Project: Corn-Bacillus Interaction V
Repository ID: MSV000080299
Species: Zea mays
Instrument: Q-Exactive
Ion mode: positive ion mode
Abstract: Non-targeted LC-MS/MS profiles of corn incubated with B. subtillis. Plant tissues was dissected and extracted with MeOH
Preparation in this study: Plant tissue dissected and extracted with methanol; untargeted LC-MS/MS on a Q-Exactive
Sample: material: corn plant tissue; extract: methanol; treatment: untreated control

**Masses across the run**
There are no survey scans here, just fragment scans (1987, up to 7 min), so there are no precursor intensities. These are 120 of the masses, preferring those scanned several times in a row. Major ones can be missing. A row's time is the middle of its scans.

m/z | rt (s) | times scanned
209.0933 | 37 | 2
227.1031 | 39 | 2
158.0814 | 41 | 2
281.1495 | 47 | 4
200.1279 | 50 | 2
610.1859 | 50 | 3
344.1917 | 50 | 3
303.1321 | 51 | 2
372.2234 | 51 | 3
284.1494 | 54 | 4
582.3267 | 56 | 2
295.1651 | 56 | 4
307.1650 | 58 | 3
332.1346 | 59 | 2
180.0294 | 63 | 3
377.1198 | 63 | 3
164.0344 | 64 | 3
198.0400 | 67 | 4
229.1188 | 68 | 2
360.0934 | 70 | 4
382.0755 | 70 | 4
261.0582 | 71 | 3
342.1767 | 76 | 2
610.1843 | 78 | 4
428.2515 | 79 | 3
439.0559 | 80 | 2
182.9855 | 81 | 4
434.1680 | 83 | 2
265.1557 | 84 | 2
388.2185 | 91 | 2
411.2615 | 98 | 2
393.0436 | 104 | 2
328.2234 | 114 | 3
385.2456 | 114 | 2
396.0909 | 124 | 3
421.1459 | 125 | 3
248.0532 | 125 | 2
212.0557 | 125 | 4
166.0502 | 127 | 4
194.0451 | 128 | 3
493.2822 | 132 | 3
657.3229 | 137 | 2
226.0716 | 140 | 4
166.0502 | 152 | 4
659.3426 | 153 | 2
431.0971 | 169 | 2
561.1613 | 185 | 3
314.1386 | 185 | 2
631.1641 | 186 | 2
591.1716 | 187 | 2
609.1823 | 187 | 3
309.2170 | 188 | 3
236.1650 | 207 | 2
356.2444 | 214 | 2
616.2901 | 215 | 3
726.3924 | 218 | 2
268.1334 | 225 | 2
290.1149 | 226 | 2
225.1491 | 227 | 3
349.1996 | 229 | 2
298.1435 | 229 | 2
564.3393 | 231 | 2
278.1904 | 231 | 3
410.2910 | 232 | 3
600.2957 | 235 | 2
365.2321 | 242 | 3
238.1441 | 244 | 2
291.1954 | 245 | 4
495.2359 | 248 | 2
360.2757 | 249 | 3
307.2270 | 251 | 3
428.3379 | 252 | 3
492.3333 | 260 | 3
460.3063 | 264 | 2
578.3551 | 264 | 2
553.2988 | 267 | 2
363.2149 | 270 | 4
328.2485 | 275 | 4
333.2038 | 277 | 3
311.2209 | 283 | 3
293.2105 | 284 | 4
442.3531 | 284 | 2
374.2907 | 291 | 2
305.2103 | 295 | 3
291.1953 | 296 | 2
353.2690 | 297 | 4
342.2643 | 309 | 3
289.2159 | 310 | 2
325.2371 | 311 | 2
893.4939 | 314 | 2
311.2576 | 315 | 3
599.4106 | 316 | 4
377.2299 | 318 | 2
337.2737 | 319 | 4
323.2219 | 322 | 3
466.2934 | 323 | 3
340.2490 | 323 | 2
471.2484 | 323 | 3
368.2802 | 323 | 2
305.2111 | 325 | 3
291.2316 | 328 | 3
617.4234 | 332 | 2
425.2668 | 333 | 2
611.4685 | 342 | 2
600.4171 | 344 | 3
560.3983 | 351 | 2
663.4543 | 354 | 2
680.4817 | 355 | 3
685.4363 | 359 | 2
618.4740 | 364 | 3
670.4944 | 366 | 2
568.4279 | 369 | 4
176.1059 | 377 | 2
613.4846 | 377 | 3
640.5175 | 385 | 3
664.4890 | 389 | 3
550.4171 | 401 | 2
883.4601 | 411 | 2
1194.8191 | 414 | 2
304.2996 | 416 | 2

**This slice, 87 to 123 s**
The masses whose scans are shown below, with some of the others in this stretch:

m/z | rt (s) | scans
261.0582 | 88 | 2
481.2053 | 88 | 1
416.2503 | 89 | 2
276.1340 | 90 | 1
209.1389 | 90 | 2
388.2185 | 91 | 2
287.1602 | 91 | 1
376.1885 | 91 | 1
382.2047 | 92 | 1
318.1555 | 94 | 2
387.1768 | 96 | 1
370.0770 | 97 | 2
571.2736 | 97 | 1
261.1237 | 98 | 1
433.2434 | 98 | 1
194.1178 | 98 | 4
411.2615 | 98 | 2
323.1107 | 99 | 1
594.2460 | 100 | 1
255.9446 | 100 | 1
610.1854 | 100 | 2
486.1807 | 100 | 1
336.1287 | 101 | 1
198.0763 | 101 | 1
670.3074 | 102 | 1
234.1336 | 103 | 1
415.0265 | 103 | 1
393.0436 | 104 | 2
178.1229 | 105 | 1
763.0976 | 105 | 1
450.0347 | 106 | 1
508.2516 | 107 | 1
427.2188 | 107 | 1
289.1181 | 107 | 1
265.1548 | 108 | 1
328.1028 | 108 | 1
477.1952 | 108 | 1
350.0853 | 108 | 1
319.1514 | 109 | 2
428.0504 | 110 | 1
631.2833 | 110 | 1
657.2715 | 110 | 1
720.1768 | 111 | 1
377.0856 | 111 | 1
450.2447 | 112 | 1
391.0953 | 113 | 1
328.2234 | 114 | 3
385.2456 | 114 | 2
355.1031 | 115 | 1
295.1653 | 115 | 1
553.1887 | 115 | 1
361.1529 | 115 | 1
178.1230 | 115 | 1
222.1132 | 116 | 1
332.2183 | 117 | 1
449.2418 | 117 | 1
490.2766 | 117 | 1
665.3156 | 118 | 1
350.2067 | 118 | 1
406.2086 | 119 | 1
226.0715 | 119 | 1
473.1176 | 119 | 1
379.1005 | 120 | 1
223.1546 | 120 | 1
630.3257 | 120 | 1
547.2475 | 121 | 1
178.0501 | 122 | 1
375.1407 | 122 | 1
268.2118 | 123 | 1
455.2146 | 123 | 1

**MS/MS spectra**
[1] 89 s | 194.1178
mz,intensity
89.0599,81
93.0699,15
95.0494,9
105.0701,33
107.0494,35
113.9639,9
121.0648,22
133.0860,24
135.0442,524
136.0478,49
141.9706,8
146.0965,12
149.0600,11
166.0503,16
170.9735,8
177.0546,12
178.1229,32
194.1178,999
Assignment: Ion formula C11H16NO2+; adduct and structure open. Confidence 0.99.
Annotated peaks:
  194.1178: precursor
  135.0442: C8H7O2+ (C3H9N lost)
  121.0648: C8H9O+ (C3H7NO lost)
  107.0494: C7H7O+ (C4H9NO lost)
  105.0701: C8H9+ (C3H7NO2 lost)

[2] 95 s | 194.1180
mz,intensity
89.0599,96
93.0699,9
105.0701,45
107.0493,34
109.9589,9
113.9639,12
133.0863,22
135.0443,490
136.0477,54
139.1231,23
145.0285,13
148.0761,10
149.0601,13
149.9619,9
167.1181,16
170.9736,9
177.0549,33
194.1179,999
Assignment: Ion formula C11H16NO2+; adduct and structure open. Confidence 0.99.
Annotated peaks:
  194.1179: precursor
  135.0443: C8H7O2+ (C3H9N lost)
  107.0493: C7H7O+ (C4H9NO lost)
  105.0701: C8H9+ (C3H7NO2 lost)

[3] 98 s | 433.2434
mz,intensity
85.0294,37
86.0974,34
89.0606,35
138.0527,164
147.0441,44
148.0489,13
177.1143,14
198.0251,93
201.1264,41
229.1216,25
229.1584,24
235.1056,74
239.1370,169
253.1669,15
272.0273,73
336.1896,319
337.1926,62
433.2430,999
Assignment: Tentatively CC(C)C(N)C(=O)NC(C(=O)N1CCCC1C(=O)N1CCCC1C(=O)O)C(C)C or a related isomer (C20H34N4O5, [M+Na]+). Confidence 0.60.
Annotated peaks:
  433.2430: precursor
  336.1896: C15H27N3NaO4+ (C5H7NO lost)
  239.1370: C10H20N2NaO3+
  235.1056: C10H16N2NaO3+
  229.1584: C16H21O+
  229.1216: C15H17O2+
  201.1264: C12H15N3+•
  147.0441: C9H7O2+
  138.0527: C5H9NNaO2+
  86.0974: C5H12N+
  85.0294: C4H5O2+

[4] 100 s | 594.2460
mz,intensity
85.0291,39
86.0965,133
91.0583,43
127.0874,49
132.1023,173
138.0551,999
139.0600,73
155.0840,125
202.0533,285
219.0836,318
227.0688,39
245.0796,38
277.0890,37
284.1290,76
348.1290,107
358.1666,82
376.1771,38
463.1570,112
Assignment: C23H40N5O11S+; most likely C23H39N5O11S as [M+H]+. No structure assigned. Confidence 0.93.
Annotated peaks:
  348.1290: C14H22NO9+
  219.0836: C13H15OS+
  202.0533: C8H12NO3S+
  138.0551: C7H8NO2+
  132.1023: C6H14NO2+
  127.0874: C6H11N2O+
  91.0583: C4H11S+
  86.0965: C5H12N+

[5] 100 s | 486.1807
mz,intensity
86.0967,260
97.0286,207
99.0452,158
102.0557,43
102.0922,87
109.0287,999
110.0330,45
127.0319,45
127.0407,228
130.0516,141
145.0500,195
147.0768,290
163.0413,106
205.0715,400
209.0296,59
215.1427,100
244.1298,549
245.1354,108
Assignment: By mass alone: 109.0287 C6H5O2+, 102.0922 C5H12NO+, 97.0286 C5H5O2+, 86.0967 C5H12N+. Often a marker: 86.0967 (leucine or isoleucine immonium); isomers are possible.

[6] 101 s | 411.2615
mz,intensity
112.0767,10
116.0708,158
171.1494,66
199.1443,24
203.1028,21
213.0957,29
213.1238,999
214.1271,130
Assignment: Elutes with scan 3, and the two masses fit one molecule, C20H34N4O5, as [M+Na]+ there and [M+H]+ here. Likely CC(C)C(N)C(=O)NC(C(=O)N1CCCC1C(=O)N1CCCC1C(=O)O)C(C)C or a close isomer (C20H34N4O5, [M+H]+). Confidence 0.78.
Annotated peaks:
  213.1238: C10H17N2O3+
  171.1494: C9H19N2O+
  116.0708: C5H10NO2+

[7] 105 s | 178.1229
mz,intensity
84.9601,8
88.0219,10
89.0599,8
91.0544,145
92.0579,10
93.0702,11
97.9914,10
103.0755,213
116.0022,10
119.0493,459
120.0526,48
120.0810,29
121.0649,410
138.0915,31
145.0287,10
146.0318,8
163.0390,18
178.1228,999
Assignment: Ion formula C11H16NO+; adduct and structure open. Confidence 1.00.
Annotated peaks:
  178.1228: precursor
  138.0915: C8H12NO+ (C3H4 lost)
  121.0649: C8H9O+ (C3H7N lost)
  120.0810: C8H10N+ (C3H6O lost)
  119.0493: C8H7O+ (C3H9N lost)
  91.0544: C7H7+ (C4H9NO lost)

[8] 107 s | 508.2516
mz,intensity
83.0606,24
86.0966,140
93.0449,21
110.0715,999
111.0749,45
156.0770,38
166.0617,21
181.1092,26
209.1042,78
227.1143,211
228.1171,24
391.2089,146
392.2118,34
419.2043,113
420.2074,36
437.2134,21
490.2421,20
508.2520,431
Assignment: C22H34N7O7+; most likely C22H33N7O7 as [M+H]+. No structure assigned. Confidence 0.95.
Candidates for C22H33N7O7 [M+H]+, with the chance of each:
  CCC(C)C(NC(=O)CNC(=O)C1CCC(=O)N1)C(=O)NC(Cc1cnc[nH]1)C(=O)NC(C)C(=O)O (in silico) (0.21)
  something else (0.79)
Annotated peaks:
  508.2520: precursor
  419.2043: C19H27N6O5+ (C3H7NO2 lost)
  391.2089: C18H27N6O4+
  227.1143: C9H15N4O3+
  209.1042: C9H13N4O2+
  110.0715: C5H8N3+
  86.0966: C5H12N+

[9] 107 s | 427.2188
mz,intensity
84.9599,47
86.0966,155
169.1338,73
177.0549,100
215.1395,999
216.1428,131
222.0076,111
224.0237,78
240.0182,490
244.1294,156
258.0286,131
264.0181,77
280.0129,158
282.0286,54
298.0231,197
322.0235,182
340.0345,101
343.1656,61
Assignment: Best ion formula, uncertain: C19H31N4O7+. Confidence 0.57.
Annotated peaks:
  244.1294: C10H18N3O4+
  215.1395: C10H19N2O3+
  177.0549: C10H9O3+
  169.1338: C9H17N2O+
  86.0966: C5H12N+

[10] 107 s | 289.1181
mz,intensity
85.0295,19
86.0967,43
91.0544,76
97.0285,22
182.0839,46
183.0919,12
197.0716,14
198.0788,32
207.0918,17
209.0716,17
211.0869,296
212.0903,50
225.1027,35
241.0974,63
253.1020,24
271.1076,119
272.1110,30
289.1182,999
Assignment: C15H17N2O4+; most likely C15H16N2O4 as [M+H]+. No structure assigned. Confidence 0.95.
Candidates for C15H16N2O4 [M+H]+, with the chance of each:
  OCC(O)C(O)C(O)c1nccc2c1[nH]c1ccccc12 (in silico) (0.16)
  something else (0.84)
Annotated peaks:
  289.1182: precursor
  271.1076: C15H15N2O3+ (H2O lost)
  241.0974: C14H13N2O2+ (CH4O2 lost)
  225.1027: C14H13N2O+ (CH2O2 + H2O lost)
  211.0869: C13H11N2O+ (C2H6O3 lost)
  209.0716: C13H9N2O+
  207.0918: C14H11N2+
  198.0788: C12H10N2O+•
  197.0716: C12H9N2O+ (C3H8O3 lost)
  183.0919: C12H11N2+
  182.0839: C12H10N2+•
  97.0285: C5H5O2+
  91.0544: C7H7+
  86.0967: C5H12N+
  85.0295: C4H5O2+

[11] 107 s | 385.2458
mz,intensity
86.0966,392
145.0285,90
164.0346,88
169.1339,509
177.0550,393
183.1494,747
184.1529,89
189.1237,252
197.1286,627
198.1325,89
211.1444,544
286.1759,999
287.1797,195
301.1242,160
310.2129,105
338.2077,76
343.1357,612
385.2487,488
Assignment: C18H33N4O5+; most likely C18H32N4O5 as [M+H]+. No structure assigned. Confidence 0.95.
Candidates for C18H32N4O5 [M+H]+, with the chance of each:
  CC(C)CC(NC(=O)C1CCCN1C(=O)C(N)C(C)C)C(=O)NCC(=O)O (in silico) (0.15)
  CCC(C)C(NC(=O)C1CCCN1C(=O)C(N)C(C)C)C(=O)NCC(=O)O (in silico) (0.04)
  something else (0.81)
Annotated peaks:
  385.2487: precursor
  338.2077: C17H28N3O4+ (CH5NO lost)
  310.2129: C16H28N3O3+ (C2H5NO2 lost)
  286.1759: C13H24N3O4+ (C5H9NO lost)
  211.1444: C11H19N2O2+
  197.1286: C10H17N2O2+
  189.1237: C8H17N2O3+
  183.1494: C10H19N2O+
  177.0550: C10H9O3+
  169.1339: C9H17N2O+
  164.0346: C8H6NO3+
  145.0285: C9H5O2+
  86.0966: C5H12N+

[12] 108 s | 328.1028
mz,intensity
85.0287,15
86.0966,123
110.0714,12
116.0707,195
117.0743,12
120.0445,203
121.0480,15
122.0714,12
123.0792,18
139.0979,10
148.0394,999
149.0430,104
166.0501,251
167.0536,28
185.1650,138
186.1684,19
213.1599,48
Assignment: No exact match. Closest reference: DIMBOA + O-Hex, COc1ccc2c(c1)OC(OC1OC(CO)C(O)C(O)C1O)C(=O)N2O ([M+H]+ 374.1082), shifted by -46.0055 (-CH2O2). Formula C14H17NO8, [M+H]+. The scaffold is a hypothesis.
Annotated peaks:
  166.0501: C8H8NO3+
  148.0394: C8H6NO2+
  120.0445: C7H6NO+
  85.0287: C4H5O2+

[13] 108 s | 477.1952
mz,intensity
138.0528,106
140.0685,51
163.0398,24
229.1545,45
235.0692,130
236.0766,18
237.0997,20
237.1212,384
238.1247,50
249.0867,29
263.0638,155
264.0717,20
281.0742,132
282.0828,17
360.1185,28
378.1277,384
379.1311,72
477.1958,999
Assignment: C20H30N4NaO8+; most likely C20H30N4O8 as [M+Na]+. No structure assigned. Confidence 0.93.
Candidates for C20H30N4O8 [M+Na]+, with the chance of each:
  CC(C)C(NC(=O)C1CCCN1C(=O)C(CCC(=O)O)NC(=O)C1CCC(=O)N1)C(=O)O (in silico) (0.21)
  something else (0.79)
Annotated peaks:
  477.1958: precursor
  378.1277: C15H21N3NaO7+ (C5H9NO lost)
  264.0717: C9H14NO8+
  249.0867: C12H13N2O4+
  237.1212: C10H18N2NaO3+
  236.0766: C8H14NO7+
  235.0692: C9H12N2NaO4+
  229.1545: C11H21N2O3+
  163.0398: C9H7O3+
  140.0685: C5H11NNaO2+
  138.0528: C5H9NNaO2+

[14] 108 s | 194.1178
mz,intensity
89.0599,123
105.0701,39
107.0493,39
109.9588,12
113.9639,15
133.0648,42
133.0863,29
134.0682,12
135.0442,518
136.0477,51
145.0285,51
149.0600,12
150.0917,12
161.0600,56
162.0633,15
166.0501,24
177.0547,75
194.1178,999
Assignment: Ion formula C11H16NO2+; adduct and structure open. Confidence 0.99.
Annotated peaks:
  194.1178: precursor
  135.0442: C8H7O2+ (C3H9N lost)
  133.0648: C9H9O+ (C2H7NO lost)
  107.0493: C7H7O+ (C4H9NO lost)
  105.0701: C8H9+ (C3H7NO2 lost)

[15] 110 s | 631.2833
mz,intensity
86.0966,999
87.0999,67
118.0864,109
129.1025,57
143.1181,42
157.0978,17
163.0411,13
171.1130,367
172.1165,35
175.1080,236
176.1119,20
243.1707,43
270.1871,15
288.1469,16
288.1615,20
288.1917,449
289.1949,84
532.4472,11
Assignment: By mass alone: 129.1025 C6H13N2O+, 118.0864 C5H12NO2+, 86.0966 C5H12N+. Often a marker: 86.0966 (leucine or isoleucine immonium); isomers are possible. Tentative formulas, best first: C27H43N4O13+ 0.23.

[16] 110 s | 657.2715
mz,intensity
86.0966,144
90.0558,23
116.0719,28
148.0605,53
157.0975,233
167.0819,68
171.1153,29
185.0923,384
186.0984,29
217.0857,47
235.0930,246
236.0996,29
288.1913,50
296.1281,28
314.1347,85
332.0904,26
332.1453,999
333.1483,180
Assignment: Ion formula C27H41N6O13+; adduct and structure open. Confidence 0.96.
Annotated peaks:
  314.1347: C13H20N3O6+
  288.1913: C13H26N3O4+
  217.0857: C13H13O3+
  185.0923: C8H13N2O3+
  167.0819: C8H11N2O2+
  157.0975: C7H13N2O2+
  148.0605: C5H10NO4+
  86.0966: C5H12N+

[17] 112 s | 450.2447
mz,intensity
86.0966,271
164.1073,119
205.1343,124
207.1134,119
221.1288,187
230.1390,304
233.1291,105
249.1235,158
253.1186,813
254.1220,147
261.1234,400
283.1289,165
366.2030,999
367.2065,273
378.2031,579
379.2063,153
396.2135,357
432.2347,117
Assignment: Probably not a sample metabolite as such: magnesium adduct ion, MgC18H39N4O5Cl+. Confidence 0.74.

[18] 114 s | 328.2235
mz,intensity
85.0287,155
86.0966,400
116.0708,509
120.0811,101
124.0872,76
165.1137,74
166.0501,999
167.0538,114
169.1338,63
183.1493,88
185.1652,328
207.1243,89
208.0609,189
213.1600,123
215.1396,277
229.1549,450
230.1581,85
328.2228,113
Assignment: C16H30N3O4+; most likely C16H29N3O4 as [M+H]+. No structure assigned. Confidence 0.97.
Candidates for C16H29N3O4 [M+H]+, with the chance of each:
  Leu-Val-Pro, CC(C)CC(N)C(=O)NC(C(=O)N1CCCC1C(=O)O)C(C)C (0.06)
  Ile-Val-Pro, CCC(C)C(N)C(=O)NC(C(=O)N1CCCC1C(=O)O)C(C)C (0.04)
  Val-Leu-Pro, CC(C)CC(NC(=O)C(N)C(C)C)C(=O)N1CCCC1C(=O)O (0.03)
  something else (0.87)
Annotated peaks:
  328.2228: precursor
  229.1549: C11H21N2O3+ (C5H9NO lost)
  215.1396: C10H19N2O3+
  213.1600: C11H21N2O2+
  185.1652: C10H21N2O+
  183.1493: C10H19N2O+
  169.1338: C9H17N2O+
  166.0501: C8H8NO3+
  124.0872: C6H10N3+
  120.0811: C8H10N+
  116.0708: C5H10NO2+
  86.0966: C5H12N+
  85.0287: C4H5O2+

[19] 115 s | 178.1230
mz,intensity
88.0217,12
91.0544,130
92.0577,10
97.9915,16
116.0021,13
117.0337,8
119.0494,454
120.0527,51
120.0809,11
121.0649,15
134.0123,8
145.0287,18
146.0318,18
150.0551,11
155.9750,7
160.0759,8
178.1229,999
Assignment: Ion formula C11H16NO+; adduct and structure open. Confidence 1.00.
Annotated peaks:
  178.1229: precursor
  119.0494: C8H7O+ (C3H9N lost)
  91.0544: C7H7+ (C4H9NO lost)

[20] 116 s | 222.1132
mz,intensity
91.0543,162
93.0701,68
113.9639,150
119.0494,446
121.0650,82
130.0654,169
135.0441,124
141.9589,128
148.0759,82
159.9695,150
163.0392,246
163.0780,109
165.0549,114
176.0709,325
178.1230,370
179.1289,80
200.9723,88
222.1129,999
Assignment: Ion formula C12H16NO3+; adduct and structure open. Confidence 0.97.
Annotated peaks:
  222.1129: precursor
  178.1230: C11H16NO+ (CO2 lost)
  176.0709: C10H10NO2+ (C2H6O lost)
  165.0549: C9H9O3+ (C3H7N lost)
  163.0392: C9H7O3+ (C3H9N lost)
  148.0759: C9H10NO+ (C3H6O2 lost)
  135.0441: C8H7O2+ (C4H9NO lost)
  130.0654: C9H8N+ (C3H8O3 lost)
  121.0650: C8H9O+
  119.0494: C8H7O+
  93.0701: C7H9+
  91.0543: C7H7+

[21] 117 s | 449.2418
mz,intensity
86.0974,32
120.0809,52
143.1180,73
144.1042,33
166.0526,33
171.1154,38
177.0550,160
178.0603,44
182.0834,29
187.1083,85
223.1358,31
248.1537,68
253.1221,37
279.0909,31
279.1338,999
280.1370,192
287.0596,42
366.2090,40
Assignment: C22H33N4O6+; most likely C22H32N4O6 as [M+H]+. No structure assigned. Confidence 0.94. Likely class: Polypeptides.
Candidates for C22H32N4O6 [M+H]+, with the chance of each:
  CCC(C)C(NC(=O)CN)C(=O)N1CCCC1C(=O)NC(Cc1ccc(O)cc1)C(=O)O (in silico) (0.17)
  CC(N)C(=O)NC(C(=O)N1CCCC1C(=O)NC(Cc1ccc(O)cc1)C(=O)O)C(C)C (in silico) (0.03)
  CC(C)CC(NC(=O)CN)C(=O)N1CCCC1C(=O)NC(Cc1ccc(O)cc1)C(=O)O (in silico) (0.03)
  something else (0.77)
Annotated peaks:
  279.1338: C14H19N2O4+
  187.1083: C8H15N2O3+
  177.0550: C10H9O3+
  143.1180: C7H15N2O+
  120.0809: C8H10N+

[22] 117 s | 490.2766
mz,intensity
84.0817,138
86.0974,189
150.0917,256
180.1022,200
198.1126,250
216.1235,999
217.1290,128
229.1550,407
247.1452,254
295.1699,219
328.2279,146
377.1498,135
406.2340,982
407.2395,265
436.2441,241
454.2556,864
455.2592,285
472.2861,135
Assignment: C22H40N3O9+; most likely C22H39N3O9 as [M+H]+. No structure assigned. Confidence 0.94.
Candidates for C22H39N3O9 [M+H]+, with the chance of each:
  CC(C)CC(NC(=O)C1CCCN1C(=O)C(NCC(=O)C(O)C(O)C(O)CO)C(C)C)C(=O)O (in silico) (0.06)
  CCC(C)C(NC(=O)C1CCCN1C(=O)C(NCC(=O)C(O)C(O)C(O)CO)C(C)C)C(=O)O (in silico) (0.05)
  something else (0.89)
Annotated peaks:
  454.2556: C22H36N3O7+ (2 H2O lost)
  436.2441: C22H34N3O6+ (3 H2O lost)
  406.2340: C21H32N3O5+
  328.2279: C21H30NO2+
  295.1699: C20H23O2+
  247.1452: C14H19N2O2+
  229.1550: C11H21N2O3+
  216.1235: C10H18NO4+
  198.1126: C10H16NO3+
  180.1022: C10H14NO2+
  150.0917: C9H12NO+
  86.0974: C5H12N+
  84.0817: C5H10N+

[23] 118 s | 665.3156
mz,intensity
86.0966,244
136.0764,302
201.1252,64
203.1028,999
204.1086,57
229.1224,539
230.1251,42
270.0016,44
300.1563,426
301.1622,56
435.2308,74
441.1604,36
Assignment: C30H45N6O11+; most likely C30H44N6O11 as [M+H]+. No structure assigned. Confidence 0.97. Likely class: Polypeptides.
Candidates for C30H44N6O11 [M+H]+, with the chance of each:
  CC(C)CC(N)C(=O)NC(CC(=O)O)C(=O)NC(C)C(=O)NC(Cc1ccc(O)cc1)C(=O)N1CCCC1C(=O)NC(CO)C(=O)O (in silico) (0.17)
  something else (0.83)
Annotated peaks:
  300.1563: C13H22N3O5+
  229.1224: C15H17O2+
  203.1028: C8H15N2O4+
  136.0764: C8H10NO+
  86.0966: C5H12N+

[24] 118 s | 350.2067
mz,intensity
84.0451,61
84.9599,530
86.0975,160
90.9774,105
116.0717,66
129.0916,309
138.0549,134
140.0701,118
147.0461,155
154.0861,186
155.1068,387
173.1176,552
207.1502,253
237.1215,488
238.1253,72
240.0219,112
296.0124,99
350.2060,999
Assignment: Appears at about the same time as scan 18, and the two masses fit one molecule, C16H29N3O4, as [M+H]+ there and [M+Na]+ here. Tentatively Ile-Pro-Val, CCC(C)C(N)C(=O)N1CCCC1C(=O)NC(C(=O)O)C(C)C or a related isomer (C16H29N3O4, [M+Na]+). This ion alone may not settle the call. Confidence 0.51.
Annotated peaks:
  350.2060: precursor
  237.1215: C10H18N2NaO3+
  207.1502: C12H19N2O+
  173.1176: C9H17O3+
  155.1068: C9H15O2+
  154.0861: C8H12NO2+
  140.0701: C7H10NO2+
  138.0549: C7H8NO2+
  129.0916: C7H13O2+
  116.0717: C5H10NO2+
  86.0975: C5H12N+
  84.0451: C4H6NO+

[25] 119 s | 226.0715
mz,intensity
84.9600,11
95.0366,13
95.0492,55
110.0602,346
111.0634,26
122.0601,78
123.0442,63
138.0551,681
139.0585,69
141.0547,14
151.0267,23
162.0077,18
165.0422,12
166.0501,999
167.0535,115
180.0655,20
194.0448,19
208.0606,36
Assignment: Level 3: C10H11NO5 | [M+H]+ | HDMBOA or isomer | O(C)N1C(=O)C(O)Oc2cc(OC)ccc21.
Annotated peaks:
  166.0501: C8H8NO3+ (C2H4O2 lost)
  138.0551: C7H8NO2+ (C3H4O3 lost)
  122.0601: C7H8NO+
  110.0602: C6H8NO+

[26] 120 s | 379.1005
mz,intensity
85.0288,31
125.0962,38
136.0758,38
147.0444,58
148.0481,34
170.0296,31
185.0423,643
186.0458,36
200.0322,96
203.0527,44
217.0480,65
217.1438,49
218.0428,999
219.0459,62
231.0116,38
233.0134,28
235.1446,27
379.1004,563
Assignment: C16H20NaO9+; most likely C16H20O9 as [M+Na]+. No structure assigned. Confidence 0.94.
Candidates for C16H20O9 [M+Na]+, with the chance of each:
  Feruloyl Hexoside, COc1cc(C=CC(=O)OC2OC(CO)C(O)C(O)C2O)ccc1O (0.12)
  COc1ccc(C=CC(=O)OC2OC(CO)C(O)C(O)C2O)cc1O (0.03)
  something else (0.85)
Annotated peaks:
  379.1004: precursor
  218.0428: C8H10O7+•
  217.0480: C10H10NaO4+
  203.0527: C6H12NaO6+
  185.0423: C6H10NaO5+
  147.0444: C9H7O2+

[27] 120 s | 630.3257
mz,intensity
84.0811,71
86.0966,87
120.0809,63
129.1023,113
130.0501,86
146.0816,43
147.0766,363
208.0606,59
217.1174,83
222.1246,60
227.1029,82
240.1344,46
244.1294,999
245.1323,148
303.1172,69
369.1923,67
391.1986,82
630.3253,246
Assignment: C30H44N7O8+; most likely C30H43N7O8 as [M+H]+. No structure assigned. Confidence 0.94.
Candidates for C30H43N7O8 [M+H]+, with the chance of each:
  NCCCCC(NC(=O)C1CCC(=O)N1)C(=O)NC(Cc1ccccc1)C(=O)N1CCCC1C(=O)NC(CCC(N)=O)C(=O)O (in silico) (0.23)
  something else (0.77)
Annotated peaks:
  630.3253: precursor
  391.1986: C19H27N4O5+
  303.1172: C24H15+
  244.1294: C10H18N3O4+
  240.1344: C11H18N3O3+
  222.1246: C11H16N3O2+
  208.0606: C10H10NO4+
  147.0766: C5H11N2O3+
  146.0816: C6H12NO3+
  130.0501: C5H8NO3+
  129.1023: C6H13N2O+
  120.0809: C8H10N+
  86.0966: C5H12N+
  84.0811: C5H10N+

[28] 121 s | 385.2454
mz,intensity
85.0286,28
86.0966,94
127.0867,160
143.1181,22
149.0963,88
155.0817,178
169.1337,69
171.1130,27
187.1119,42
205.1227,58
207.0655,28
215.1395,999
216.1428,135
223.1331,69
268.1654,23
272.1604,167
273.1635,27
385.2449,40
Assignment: C18H33N4O5+; most likely C18H32N4O5 as [M+H]+. No structure assigned. Confidence 0.97.
Candidates for C18H32N4O5 [M+H]+, with the chance of each:
  CCC(C)C(N)C(=O)NCC(=O)N1CCCC1C(=O)NC(C(=O)O)C(C)C (in silico) (0.11)
  CC(C)CC(N)C(=O)NCC(=O)N1CCCC1C(=O)NC(C(=O)O)C(C)C (in silico) (0.11)
  something else (0.78)
Annotated peaks:
  385.2449: precursor
  272.1604: C12H22N3O4+
  223.1331: C13H19O3+
  215.1395: C10H19N2O3+
  205.1227: C13H17O2+
  187.1119: C13H15O+
  169.1337: C9H17N2O+
  155.0817: C7H11N2O2+
  149.0963: C10H13O+
  127.0867: C6H11N2O+
  86.0966: C5H12N+

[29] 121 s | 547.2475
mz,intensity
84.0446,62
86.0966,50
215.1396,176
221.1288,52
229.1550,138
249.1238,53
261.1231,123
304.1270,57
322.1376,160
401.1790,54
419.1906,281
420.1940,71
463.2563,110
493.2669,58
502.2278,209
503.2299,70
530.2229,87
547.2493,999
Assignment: C23H36N6NaO8+; most likely C23H36N6O8 as [M+Na]+. No structure assigned. This ion alone may not settle the call. Confidence 0.83.
Annotated peaks:
  547.2493: precursor
  530.2229: C23H33N5NaO8+ (NH3 lost)
  502.2278: C22H33N5NaO7+ (CH3NO lost)
  463.2563: C23H35N4O6+ (HN2NaO2 lost)
  261.1231: C14H17N2O3+
  249.1238: C13H17N2O3+
  229.1550: C11H21N2O3+
  221.1288: C12H17N2O2+
  215.1396: C10H19N2O3+
  86.0966: C5H12N+
  84.0446: C4H6NO+

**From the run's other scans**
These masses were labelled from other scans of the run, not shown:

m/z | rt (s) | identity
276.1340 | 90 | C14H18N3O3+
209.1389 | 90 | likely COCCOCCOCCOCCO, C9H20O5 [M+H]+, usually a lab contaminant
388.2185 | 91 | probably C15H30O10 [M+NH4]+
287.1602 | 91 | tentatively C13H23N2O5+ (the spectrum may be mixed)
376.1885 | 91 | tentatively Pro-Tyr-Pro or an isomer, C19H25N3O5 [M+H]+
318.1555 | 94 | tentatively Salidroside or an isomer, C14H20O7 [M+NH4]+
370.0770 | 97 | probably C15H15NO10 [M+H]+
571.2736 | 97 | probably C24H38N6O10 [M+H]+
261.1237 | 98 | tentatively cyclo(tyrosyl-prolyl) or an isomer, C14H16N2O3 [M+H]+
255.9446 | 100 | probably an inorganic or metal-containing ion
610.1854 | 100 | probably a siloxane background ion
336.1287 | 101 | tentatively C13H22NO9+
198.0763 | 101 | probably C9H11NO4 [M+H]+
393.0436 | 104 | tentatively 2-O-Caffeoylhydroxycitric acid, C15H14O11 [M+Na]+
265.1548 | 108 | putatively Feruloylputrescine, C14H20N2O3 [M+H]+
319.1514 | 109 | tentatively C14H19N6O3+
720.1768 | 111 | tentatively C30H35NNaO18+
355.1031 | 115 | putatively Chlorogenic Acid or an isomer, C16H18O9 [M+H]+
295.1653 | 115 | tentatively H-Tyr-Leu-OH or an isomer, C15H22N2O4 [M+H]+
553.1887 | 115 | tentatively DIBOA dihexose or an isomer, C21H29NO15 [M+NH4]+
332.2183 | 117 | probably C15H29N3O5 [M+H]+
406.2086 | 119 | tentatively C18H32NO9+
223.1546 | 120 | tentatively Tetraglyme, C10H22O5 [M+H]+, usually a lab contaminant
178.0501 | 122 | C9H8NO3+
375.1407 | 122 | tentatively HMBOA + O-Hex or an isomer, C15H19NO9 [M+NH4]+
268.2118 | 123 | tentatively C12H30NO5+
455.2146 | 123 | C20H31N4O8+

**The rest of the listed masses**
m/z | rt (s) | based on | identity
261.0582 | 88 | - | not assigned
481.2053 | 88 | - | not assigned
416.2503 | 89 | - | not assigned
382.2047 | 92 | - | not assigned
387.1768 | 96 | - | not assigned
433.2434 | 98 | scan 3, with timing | probably [M+Na]+ of the molecule that gives 411.2615 (C20H34N4O5)
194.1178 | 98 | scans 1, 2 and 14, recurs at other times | C11H16NO2+ (perhaps background, or a peak's tail)
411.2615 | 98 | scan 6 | likely CC(C)C(N)C(=O)NC(C(=O)N1CCCC1C(=O)N1CCCC1C(=O)O)C(C)C or an isomer, C20H34N4O5 [M+H]+
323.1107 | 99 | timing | probably [M+Na]+ of the molecule that gives 318.1555 (tentatively Salidroside or an isomer)
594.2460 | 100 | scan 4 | probably C23H39N5O11S [M+H]+
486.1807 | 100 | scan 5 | not assigned
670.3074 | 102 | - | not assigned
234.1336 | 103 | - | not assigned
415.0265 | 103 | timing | probably [M+2Na-H]+ of the molecule that gives 393.0436 (tentatively 2-O-Caffeoylhydroxycitric acid)
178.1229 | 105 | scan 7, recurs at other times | C11H16NO+ (perhaps background, or a peak's tail)
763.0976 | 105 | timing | probably [2M+Na]+ of the molecule that gives 393.0436 (tentatively 2-O-Caffeoylhydroxycitric acid)
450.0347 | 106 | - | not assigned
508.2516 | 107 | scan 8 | probably C22H33N7O7 [M+H]+
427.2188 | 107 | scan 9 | tentatively C19H31N4O7+
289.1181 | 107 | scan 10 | probably C15H16N2O4 [M+H]+
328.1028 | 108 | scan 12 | probably C14H17NO8 [M+H]+
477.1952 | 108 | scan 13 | probably C20H30N4O8 [M+Na]+
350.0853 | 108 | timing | probably [M+Na]+ of the molecule that gives 328.1028 (C14H17NO8)
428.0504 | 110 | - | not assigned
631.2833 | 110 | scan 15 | not assigned
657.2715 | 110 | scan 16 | C27H41N6O13+
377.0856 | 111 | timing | probably [M+Na]+ of the molecule that gives 355.1031 (putatively Chlorogenic Acid or an isomer)
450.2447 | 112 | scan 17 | probably a magnesium adduct ion
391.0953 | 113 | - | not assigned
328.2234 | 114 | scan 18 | probably C16H29N3O4 [M+H]+
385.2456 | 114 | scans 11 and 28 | probably C18H32N4O5 [M+H]+
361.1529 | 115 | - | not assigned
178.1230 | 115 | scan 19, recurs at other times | C11H16NO+ (perhaps background, or a peak's tail)
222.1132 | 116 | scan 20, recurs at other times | C12H16NO3+ (perhaps background, or a peak's tail)
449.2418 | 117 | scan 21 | probably C22H32N4O6 [M+H]+
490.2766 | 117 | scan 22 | probably C22H39N3O9 [M+H]+
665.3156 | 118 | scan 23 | probably C30H44N6O11 [M+H]+
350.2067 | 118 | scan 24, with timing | probably [M+Na]+ of the molecule that gives 328.2234 (C16H29N3O4)
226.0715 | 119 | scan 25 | tentatively HDMBOA or an isomer, C10H11NO5 [M+H]+
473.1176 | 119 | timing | probably [2M+Na]+ of the molecule that gives 226.0715 (tentatively HDMBOA or an isomer)
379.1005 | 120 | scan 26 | probably C16H20O9 [M+Na]+
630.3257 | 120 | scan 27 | probably C30H43N7O8 [M+H]+
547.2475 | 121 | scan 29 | probably C23H36N6O8 [M+Na]+

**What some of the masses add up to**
- At 94 s, 2 masses probably come from one molecule, tentatively Salidroside or an isomer (C14H20O7): 318.1555 [M+NH4]+ and 323.1107 [M+Na]+.
- At 98 s, 2 masses probably come from one molecule, likely CC(C)C(N)C(=O)NC(C(=O)N1CCCC1C(=O)N1CCCC1C(=O)O)C(C)C or an isomer (C20H34N4O5): 411.2615 [M+H]+ and 433.2434 [M+Na]+.
- At 104 s, 3 masses probably come from one molecule, tentatively 2-O-Caffeoylhydroxycitric acid (C15H14O11): 393.0436 [M+Na]+, 415.0265 [M+2Na-H]+ and 763.0976 [2M+Na]+.
- At 108 s, 2 masses probably come from one molecule, C14H17NO8: 328.1028 [M+H]+ and 350.0853 [M+Na]+.
- At 114 s, 2 masses probably come from one molecule, C16H29N3O4: 328.2234 [M+H]+ and 350.2067 [M+Na]+.
- At 115 s, 2 masses probably come from one molecule, putatively Chlorogenic Acid or an isomer (C16H18O9): 355.1031 [M+H]+ and 377.0856 [M+Na]+.
- At 119 s, 2 masses probably come from one molecule, tentatively HDMBOA or an isomer (C10H11NO5): 226.0715 [M+H]+ and 473.1176 [2M+Na]+.